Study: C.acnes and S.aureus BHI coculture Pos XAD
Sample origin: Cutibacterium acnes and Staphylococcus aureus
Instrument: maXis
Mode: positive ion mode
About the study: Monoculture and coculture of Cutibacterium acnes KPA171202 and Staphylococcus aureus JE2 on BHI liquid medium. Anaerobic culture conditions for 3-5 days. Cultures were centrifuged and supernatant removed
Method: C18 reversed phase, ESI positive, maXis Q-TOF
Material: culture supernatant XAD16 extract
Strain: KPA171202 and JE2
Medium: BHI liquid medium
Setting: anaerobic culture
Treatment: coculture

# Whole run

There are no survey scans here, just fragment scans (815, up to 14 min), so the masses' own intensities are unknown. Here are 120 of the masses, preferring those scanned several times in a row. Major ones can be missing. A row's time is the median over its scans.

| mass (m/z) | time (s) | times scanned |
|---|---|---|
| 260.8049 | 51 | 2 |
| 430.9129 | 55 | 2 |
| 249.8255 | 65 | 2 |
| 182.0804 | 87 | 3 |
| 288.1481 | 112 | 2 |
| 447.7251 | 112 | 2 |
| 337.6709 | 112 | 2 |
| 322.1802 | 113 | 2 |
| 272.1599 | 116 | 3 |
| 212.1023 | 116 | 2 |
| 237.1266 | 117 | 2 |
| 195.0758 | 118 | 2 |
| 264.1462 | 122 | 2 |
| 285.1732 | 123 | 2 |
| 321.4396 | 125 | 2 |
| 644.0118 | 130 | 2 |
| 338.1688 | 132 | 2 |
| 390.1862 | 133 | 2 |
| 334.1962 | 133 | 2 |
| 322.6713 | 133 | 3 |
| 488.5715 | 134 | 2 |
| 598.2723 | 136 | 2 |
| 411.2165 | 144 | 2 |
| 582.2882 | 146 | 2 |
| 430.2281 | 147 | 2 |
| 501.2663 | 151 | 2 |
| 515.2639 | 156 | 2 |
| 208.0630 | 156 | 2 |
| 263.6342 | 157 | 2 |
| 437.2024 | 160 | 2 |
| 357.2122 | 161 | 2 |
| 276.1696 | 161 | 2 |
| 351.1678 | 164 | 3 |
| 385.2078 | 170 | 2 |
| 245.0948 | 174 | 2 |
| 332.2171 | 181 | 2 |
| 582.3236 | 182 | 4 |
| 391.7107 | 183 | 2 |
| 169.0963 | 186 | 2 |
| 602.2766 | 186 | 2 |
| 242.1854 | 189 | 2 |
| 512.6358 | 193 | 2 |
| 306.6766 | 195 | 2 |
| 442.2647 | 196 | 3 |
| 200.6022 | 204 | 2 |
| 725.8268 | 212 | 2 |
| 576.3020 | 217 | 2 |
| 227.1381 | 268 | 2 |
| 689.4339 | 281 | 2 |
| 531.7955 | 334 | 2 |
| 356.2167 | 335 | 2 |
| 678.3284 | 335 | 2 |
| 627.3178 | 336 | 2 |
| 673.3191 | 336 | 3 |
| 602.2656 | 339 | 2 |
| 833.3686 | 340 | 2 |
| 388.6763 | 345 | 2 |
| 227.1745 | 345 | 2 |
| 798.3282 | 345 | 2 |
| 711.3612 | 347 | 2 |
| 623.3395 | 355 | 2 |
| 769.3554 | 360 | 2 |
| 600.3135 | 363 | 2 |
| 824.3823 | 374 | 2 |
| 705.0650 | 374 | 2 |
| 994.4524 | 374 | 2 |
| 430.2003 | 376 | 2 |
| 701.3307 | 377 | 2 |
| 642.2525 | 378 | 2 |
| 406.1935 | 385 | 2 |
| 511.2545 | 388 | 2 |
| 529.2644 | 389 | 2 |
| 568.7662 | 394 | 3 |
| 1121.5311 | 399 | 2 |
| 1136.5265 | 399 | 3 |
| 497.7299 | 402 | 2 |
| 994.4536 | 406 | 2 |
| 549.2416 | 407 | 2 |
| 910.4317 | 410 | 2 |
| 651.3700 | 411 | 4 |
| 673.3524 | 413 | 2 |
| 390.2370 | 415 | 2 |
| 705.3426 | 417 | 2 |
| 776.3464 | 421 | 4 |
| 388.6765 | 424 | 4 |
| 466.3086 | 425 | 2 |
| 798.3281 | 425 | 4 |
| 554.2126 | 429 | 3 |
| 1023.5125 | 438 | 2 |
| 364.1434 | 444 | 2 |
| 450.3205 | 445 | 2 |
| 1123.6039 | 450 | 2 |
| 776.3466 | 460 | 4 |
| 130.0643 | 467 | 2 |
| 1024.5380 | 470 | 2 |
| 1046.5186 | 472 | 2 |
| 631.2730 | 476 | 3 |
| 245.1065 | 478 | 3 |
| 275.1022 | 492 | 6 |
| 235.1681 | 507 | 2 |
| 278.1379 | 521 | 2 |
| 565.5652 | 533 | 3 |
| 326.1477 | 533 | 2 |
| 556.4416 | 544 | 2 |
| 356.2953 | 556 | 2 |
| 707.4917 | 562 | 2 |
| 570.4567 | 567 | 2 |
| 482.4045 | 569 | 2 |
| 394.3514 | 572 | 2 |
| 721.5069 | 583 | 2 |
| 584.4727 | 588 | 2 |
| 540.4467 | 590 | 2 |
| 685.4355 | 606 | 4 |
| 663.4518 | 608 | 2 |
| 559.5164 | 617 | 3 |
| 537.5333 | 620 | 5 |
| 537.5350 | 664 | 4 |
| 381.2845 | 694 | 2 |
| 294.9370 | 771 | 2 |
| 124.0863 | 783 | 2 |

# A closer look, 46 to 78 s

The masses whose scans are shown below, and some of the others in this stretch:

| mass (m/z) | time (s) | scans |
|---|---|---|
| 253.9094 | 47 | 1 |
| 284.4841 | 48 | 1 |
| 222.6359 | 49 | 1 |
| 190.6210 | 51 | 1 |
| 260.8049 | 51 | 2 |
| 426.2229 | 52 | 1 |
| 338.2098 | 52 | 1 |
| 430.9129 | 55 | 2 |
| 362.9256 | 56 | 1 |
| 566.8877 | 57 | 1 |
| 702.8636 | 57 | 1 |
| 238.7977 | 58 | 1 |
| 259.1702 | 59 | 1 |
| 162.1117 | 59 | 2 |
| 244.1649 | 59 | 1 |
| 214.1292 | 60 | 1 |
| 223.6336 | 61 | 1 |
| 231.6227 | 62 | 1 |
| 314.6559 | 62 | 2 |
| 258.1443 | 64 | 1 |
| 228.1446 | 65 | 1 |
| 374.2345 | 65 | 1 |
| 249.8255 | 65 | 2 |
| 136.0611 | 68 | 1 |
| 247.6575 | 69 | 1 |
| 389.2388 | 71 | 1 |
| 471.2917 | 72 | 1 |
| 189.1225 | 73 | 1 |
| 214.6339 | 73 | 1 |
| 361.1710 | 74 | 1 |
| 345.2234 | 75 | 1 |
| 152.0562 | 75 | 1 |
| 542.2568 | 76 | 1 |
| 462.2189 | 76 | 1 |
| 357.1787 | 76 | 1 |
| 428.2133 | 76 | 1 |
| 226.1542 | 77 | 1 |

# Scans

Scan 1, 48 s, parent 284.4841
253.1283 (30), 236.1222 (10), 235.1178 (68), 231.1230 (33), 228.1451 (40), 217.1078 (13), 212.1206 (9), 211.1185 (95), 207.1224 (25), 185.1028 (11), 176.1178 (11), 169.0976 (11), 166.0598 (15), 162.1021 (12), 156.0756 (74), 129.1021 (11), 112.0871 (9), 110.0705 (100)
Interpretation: Unknown.

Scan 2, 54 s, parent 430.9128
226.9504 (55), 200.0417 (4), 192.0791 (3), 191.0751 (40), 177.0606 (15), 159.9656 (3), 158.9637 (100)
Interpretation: Likely salt cluster ion.

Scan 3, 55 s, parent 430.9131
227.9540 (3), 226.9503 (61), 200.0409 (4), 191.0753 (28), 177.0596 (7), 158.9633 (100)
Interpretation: Likely salt cluster ion.

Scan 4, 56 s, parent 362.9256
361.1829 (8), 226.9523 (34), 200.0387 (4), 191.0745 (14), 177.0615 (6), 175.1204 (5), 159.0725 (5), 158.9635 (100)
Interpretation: Likely salt cluster ion.

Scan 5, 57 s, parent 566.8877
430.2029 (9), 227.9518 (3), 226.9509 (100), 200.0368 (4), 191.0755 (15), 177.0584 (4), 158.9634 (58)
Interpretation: Likely salt cluster ion. A better scan would help confirm this.

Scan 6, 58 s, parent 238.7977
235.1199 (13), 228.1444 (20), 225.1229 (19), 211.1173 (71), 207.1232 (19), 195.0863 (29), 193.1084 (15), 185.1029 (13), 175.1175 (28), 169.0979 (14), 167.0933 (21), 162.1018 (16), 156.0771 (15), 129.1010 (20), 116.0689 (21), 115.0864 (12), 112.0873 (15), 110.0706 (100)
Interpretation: No annotation.

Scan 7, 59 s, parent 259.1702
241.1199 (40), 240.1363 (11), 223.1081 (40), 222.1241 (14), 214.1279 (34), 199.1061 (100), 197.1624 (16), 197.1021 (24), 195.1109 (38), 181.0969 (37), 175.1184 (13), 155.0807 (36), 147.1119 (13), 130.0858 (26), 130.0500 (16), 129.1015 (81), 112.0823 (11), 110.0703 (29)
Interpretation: Low-mass fragments fit 110.0703 C5H8N3+. Possible markers: 110.0703 (histidine immonium).

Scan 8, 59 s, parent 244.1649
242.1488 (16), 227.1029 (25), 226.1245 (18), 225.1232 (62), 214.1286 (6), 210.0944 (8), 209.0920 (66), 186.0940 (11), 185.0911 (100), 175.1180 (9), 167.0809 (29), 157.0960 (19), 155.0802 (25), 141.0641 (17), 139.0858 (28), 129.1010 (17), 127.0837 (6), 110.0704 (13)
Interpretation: Neutral losses: C3H9N to 185.0911. Low-mass fragments fit 110.0704 C5H8N3+.

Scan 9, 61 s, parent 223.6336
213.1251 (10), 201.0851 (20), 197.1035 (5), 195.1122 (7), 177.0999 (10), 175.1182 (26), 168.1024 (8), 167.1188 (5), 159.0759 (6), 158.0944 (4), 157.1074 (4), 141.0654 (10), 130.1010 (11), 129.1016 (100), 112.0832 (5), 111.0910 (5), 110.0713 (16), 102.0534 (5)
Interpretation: No annotation.

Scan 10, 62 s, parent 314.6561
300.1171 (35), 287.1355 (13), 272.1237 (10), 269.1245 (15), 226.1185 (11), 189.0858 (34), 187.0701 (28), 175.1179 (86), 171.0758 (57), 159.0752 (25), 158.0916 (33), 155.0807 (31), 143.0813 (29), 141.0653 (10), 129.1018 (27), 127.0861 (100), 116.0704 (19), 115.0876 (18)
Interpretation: No annotation.

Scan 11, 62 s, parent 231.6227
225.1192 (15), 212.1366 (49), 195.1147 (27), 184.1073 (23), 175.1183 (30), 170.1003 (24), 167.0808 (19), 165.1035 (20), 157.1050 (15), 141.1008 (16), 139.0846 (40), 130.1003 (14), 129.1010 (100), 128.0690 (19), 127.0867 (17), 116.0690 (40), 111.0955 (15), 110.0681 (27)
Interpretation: Unknown.

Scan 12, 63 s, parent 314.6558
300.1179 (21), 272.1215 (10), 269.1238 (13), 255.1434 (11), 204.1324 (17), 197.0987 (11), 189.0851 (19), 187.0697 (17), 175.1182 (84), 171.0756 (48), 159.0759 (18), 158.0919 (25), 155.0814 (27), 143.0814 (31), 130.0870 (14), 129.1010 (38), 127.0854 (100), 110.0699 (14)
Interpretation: Unknown.

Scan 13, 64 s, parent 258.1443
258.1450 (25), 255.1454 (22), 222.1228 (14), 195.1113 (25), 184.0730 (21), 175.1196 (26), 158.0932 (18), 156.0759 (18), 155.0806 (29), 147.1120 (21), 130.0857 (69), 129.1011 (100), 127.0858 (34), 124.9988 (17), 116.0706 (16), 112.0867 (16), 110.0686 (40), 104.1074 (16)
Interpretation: C11H20N3O4+; most likely C11H19N3O4 as [M+H]+. No structure assigned.
Assigned peaks:
104.1074 C5H14NO+
112.0867 C5H10N3+
116.0706 C5H10NO2+
124.9988 C4HN2O3+
127.0858 C6H11N2O+
129.1011 C6H13N2O+
130.0857 C6H12NO2+
147.1120 C6H15N2O2+
155.0806 C7H11N2O2+
156.0759 C6H10N3O2+
195.1113 C10H15N2O2+ (loss of CH5NO2)
222.1228 C11H16N3O2+ (loss of 2 H2O)
258.1450 C11H20N3O4+ (precursor)

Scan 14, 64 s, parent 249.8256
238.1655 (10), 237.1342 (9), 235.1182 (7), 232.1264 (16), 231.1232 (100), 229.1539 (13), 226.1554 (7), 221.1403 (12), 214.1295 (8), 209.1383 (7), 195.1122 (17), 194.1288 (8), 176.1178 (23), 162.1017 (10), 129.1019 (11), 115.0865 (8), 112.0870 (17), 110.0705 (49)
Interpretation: No confident match or formula.

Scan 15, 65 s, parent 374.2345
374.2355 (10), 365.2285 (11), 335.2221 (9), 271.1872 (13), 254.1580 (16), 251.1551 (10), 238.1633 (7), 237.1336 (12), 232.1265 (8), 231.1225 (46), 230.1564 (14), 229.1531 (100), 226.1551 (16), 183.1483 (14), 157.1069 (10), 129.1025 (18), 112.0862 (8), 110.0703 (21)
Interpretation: Low-mass fragments fit 129.1025 C6H13N2O+, 112.0862 C5H10N3+, 110.0703 C5H8N3+. Possible markers: 110.0703 (histidine immonium).

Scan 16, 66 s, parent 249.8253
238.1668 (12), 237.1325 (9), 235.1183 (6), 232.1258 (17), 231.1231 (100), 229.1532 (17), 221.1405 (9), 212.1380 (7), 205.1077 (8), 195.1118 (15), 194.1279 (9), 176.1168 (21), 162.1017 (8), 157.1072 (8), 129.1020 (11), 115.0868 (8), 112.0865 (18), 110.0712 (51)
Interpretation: Not annotated.

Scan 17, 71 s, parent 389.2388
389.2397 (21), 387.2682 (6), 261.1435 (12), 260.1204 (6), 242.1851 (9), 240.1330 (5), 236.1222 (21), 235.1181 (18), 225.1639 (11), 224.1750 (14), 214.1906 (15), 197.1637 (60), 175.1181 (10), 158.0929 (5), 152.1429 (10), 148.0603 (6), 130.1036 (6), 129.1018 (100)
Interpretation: C17H33N4O6+; most likely C17H32N4O6 as [M+H]+. No structure assigned. Likely class: Polypeptides.
Ranked candidates for C17H32N4O6 [M+H]+:
Lys-Leu-Glu, CC(C)CC(NC(=O)C(N)CCCCN)C(=O)NC(CCC(=O)O)C(=O)O: 0.08
Lys-Ile-Glu, CCC(C)C(NC(=O)C(N)CCCCN)C(=O)NC(CCC(=O)O)C(=O)O: 0.06
not listed: 0.86
Assigned peaks:
129.1018 C6H13N2O+
148.0603 C5H10NO4+
152.1429 C10H18N+
175.1181 C6H15N4O2+
197.1637 C11H21N2O+
214.1906 C11H24N3O+
224.1750 C12H22N3O+
235.1181 C10H19O6+
236.1222 C8H18N3O5+
240.1330 C11H18N3O3+
242.1851 C12H24N3O2+
261.1435 C11H21N2O5+
389.2397 C17H33N4O6+ (precursor)

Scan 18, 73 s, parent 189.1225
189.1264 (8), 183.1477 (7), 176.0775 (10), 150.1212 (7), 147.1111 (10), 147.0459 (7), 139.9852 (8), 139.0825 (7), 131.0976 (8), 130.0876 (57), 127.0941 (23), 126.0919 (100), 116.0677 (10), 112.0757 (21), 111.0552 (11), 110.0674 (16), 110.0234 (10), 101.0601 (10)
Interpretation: Tentative composition C8H17N2O3+.
Ranked candidates for C8H16N2O3 [M+H]+:
N-alpha-acetyllysine, CC(=O)NC(CCCCN)C(=O)O: 0.26
not listed: 0.74
Assigned peaks:
101.0601 C5H9O2+ (loss of C3H8N2O)
111.0552 C5H7N2O+
112.0757 C6H10NO+ (loss of C2H7NO2)
126.0919 C7H12NO+ (loss of CH5NO2)

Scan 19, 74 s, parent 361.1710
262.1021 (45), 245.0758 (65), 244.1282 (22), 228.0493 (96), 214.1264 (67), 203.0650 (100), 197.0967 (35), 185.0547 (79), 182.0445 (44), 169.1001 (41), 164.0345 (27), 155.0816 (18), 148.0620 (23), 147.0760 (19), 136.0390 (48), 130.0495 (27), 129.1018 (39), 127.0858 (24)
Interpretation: Tentatively Val-Asn-Glu, CC(C)C(N)C(=O)NC(CC(N)=O)C(=O)NC(CCC(=O)O)C(=O)O or a related isomer (C14H24N4O7, [M+H]+).
Assigned peaks:
127.0858 C6H11N2O+
129.1018 C6H13N2O+
130.0495 C5H8NO3+
136.0390 C7H6NO2+
147.0760 C5H11N2O3+
148.0620 C8H8N2O+•
155.0816 C7H11N2O2+
164.0345 C8H6NO3+
182.0445 C8H8NO4+
185.0547 C7H9N2O4+
203.0650 C7H11N2O5+
228.0493 C9H10NO6+
244.1282 C10H18N3O4+
245.0758 C9H13N2O6+
262.1021 C9H16N3O6+ (loss of C5H9NO)

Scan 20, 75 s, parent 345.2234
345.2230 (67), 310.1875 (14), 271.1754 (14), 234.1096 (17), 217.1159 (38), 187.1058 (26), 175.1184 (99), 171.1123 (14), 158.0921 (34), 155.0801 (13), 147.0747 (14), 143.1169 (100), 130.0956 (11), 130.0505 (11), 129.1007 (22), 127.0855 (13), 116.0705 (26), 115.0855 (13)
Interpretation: Tentatively Gly-Ile-Arg, CCC(C)C(NC(=O)CN)C(=O)NC(CCCN=C(N)N)C(=O)O or a related isomer (C14H28N6O4, [M+H]+).
Assigned peaks:
115.0855 C5H11N2O+
116.0705 C5H10NO2+
127.0855 C6H11N2O+
143.1169 C7H15N2O+
158.0921 C6H12N3O2+
171.1123 C8H15N2O2+
175.1184 C6H15N4O2+
234.1096 C11H14N4O2+•
271.1754 C12H23N4O3+ (loss of C2H6N2O)
310.1875 C14H24N5O3+ (loss of H2O + NH3)
345.2230 C14H29N6O4+ (precursor)

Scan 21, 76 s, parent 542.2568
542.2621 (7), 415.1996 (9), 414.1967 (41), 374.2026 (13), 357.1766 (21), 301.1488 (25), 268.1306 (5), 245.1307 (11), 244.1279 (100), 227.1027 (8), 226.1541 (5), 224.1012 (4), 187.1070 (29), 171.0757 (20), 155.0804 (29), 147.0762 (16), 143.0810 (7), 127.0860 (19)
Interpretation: Low-mass fragments fit 171.0757 C7H11N2O3+, 143.0810 C6H11N2O2+.

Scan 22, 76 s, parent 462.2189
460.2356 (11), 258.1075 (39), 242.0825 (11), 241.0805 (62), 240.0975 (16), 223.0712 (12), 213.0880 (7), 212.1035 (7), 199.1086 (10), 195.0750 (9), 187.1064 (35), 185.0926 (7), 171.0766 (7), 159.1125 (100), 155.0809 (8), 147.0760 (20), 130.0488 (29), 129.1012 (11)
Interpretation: C18H32N5O9+; most likely C18H31N5O9 as [M+H]+. No structure assigned.
Assigned peaks:
129.1012 C6H13N2O+
130.0488 C5H8NO3+
147.0760 C5H11N2O3+
155.0809 C7H11N2O2+
159.1125 C7H15N2O2+
171.0766 C7H11N2O3+
185.0926 C8H13N2O3+
187.1064 C8H15N2O3+
195.0750 C9H11N2O3+
223.0712 C10H11N2O4+
240.0975 C10H14N3O4+
241.0805 C10H13N2O5+
258.1075 C10H16N3O5+

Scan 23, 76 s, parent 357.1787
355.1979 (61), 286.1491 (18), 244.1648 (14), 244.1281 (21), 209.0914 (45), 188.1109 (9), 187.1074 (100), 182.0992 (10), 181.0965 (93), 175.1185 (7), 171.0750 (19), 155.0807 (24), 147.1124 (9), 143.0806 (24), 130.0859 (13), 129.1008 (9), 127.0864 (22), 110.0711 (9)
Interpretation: Low-mass fragments fit 147.1124 C6H15N2O2+, 143.0806 C6H11N2O2+, 127.0864 C6H11N2O+.

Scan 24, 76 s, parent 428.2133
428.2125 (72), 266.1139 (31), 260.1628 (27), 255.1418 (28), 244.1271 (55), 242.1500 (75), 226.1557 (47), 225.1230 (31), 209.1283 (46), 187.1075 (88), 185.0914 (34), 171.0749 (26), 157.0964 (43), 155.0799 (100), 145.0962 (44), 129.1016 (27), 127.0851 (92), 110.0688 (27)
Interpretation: Low-mass fragments fit 145.0962 C6H13N2O2+.

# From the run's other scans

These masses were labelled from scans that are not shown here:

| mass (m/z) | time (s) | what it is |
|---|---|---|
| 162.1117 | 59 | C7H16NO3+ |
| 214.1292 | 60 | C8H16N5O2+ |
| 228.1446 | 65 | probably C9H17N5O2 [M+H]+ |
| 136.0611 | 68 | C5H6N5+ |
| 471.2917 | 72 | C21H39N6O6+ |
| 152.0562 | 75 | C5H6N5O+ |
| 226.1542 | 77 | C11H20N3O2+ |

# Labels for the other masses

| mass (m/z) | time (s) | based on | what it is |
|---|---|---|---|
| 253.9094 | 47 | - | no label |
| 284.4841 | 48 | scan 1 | no label |
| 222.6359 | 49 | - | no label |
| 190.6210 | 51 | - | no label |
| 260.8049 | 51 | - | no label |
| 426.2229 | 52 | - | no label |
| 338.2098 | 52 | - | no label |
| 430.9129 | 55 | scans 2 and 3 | probably a salt cluster ion |
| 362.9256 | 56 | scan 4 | probably a salt cluster ion |
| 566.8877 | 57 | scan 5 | probably a salt cluster ion |
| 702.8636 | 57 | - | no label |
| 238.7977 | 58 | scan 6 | no label |
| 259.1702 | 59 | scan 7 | no label |
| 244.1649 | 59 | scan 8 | no label |
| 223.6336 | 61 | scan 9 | no label |
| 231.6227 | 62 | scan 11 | no label |
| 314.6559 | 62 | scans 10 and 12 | no label |
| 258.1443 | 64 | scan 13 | probably C11H19N3O4 [M+H]+ |
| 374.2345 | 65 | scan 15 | no label |
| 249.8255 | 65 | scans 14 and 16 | no label |
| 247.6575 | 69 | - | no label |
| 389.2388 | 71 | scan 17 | probably C17H32N4O6 [M+H]+ |
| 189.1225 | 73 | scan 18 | tentatively C8H17N2O3+ |
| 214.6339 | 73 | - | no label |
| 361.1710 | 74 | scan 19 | tentatively Val-Asn-Glu or an isomer, C14H24N4O7 [M+H]+ |
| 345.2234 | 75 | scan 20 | tentatively Gly-Ile-Arg or an isomer, C14H28N6O4 [M+H]+ |
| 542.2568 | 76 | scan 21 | no label |
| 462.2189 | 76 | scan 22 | probably C18H31N5O9 [M+H]+ |
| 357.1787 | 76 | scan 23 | no label |
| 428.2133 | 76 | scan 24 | no label |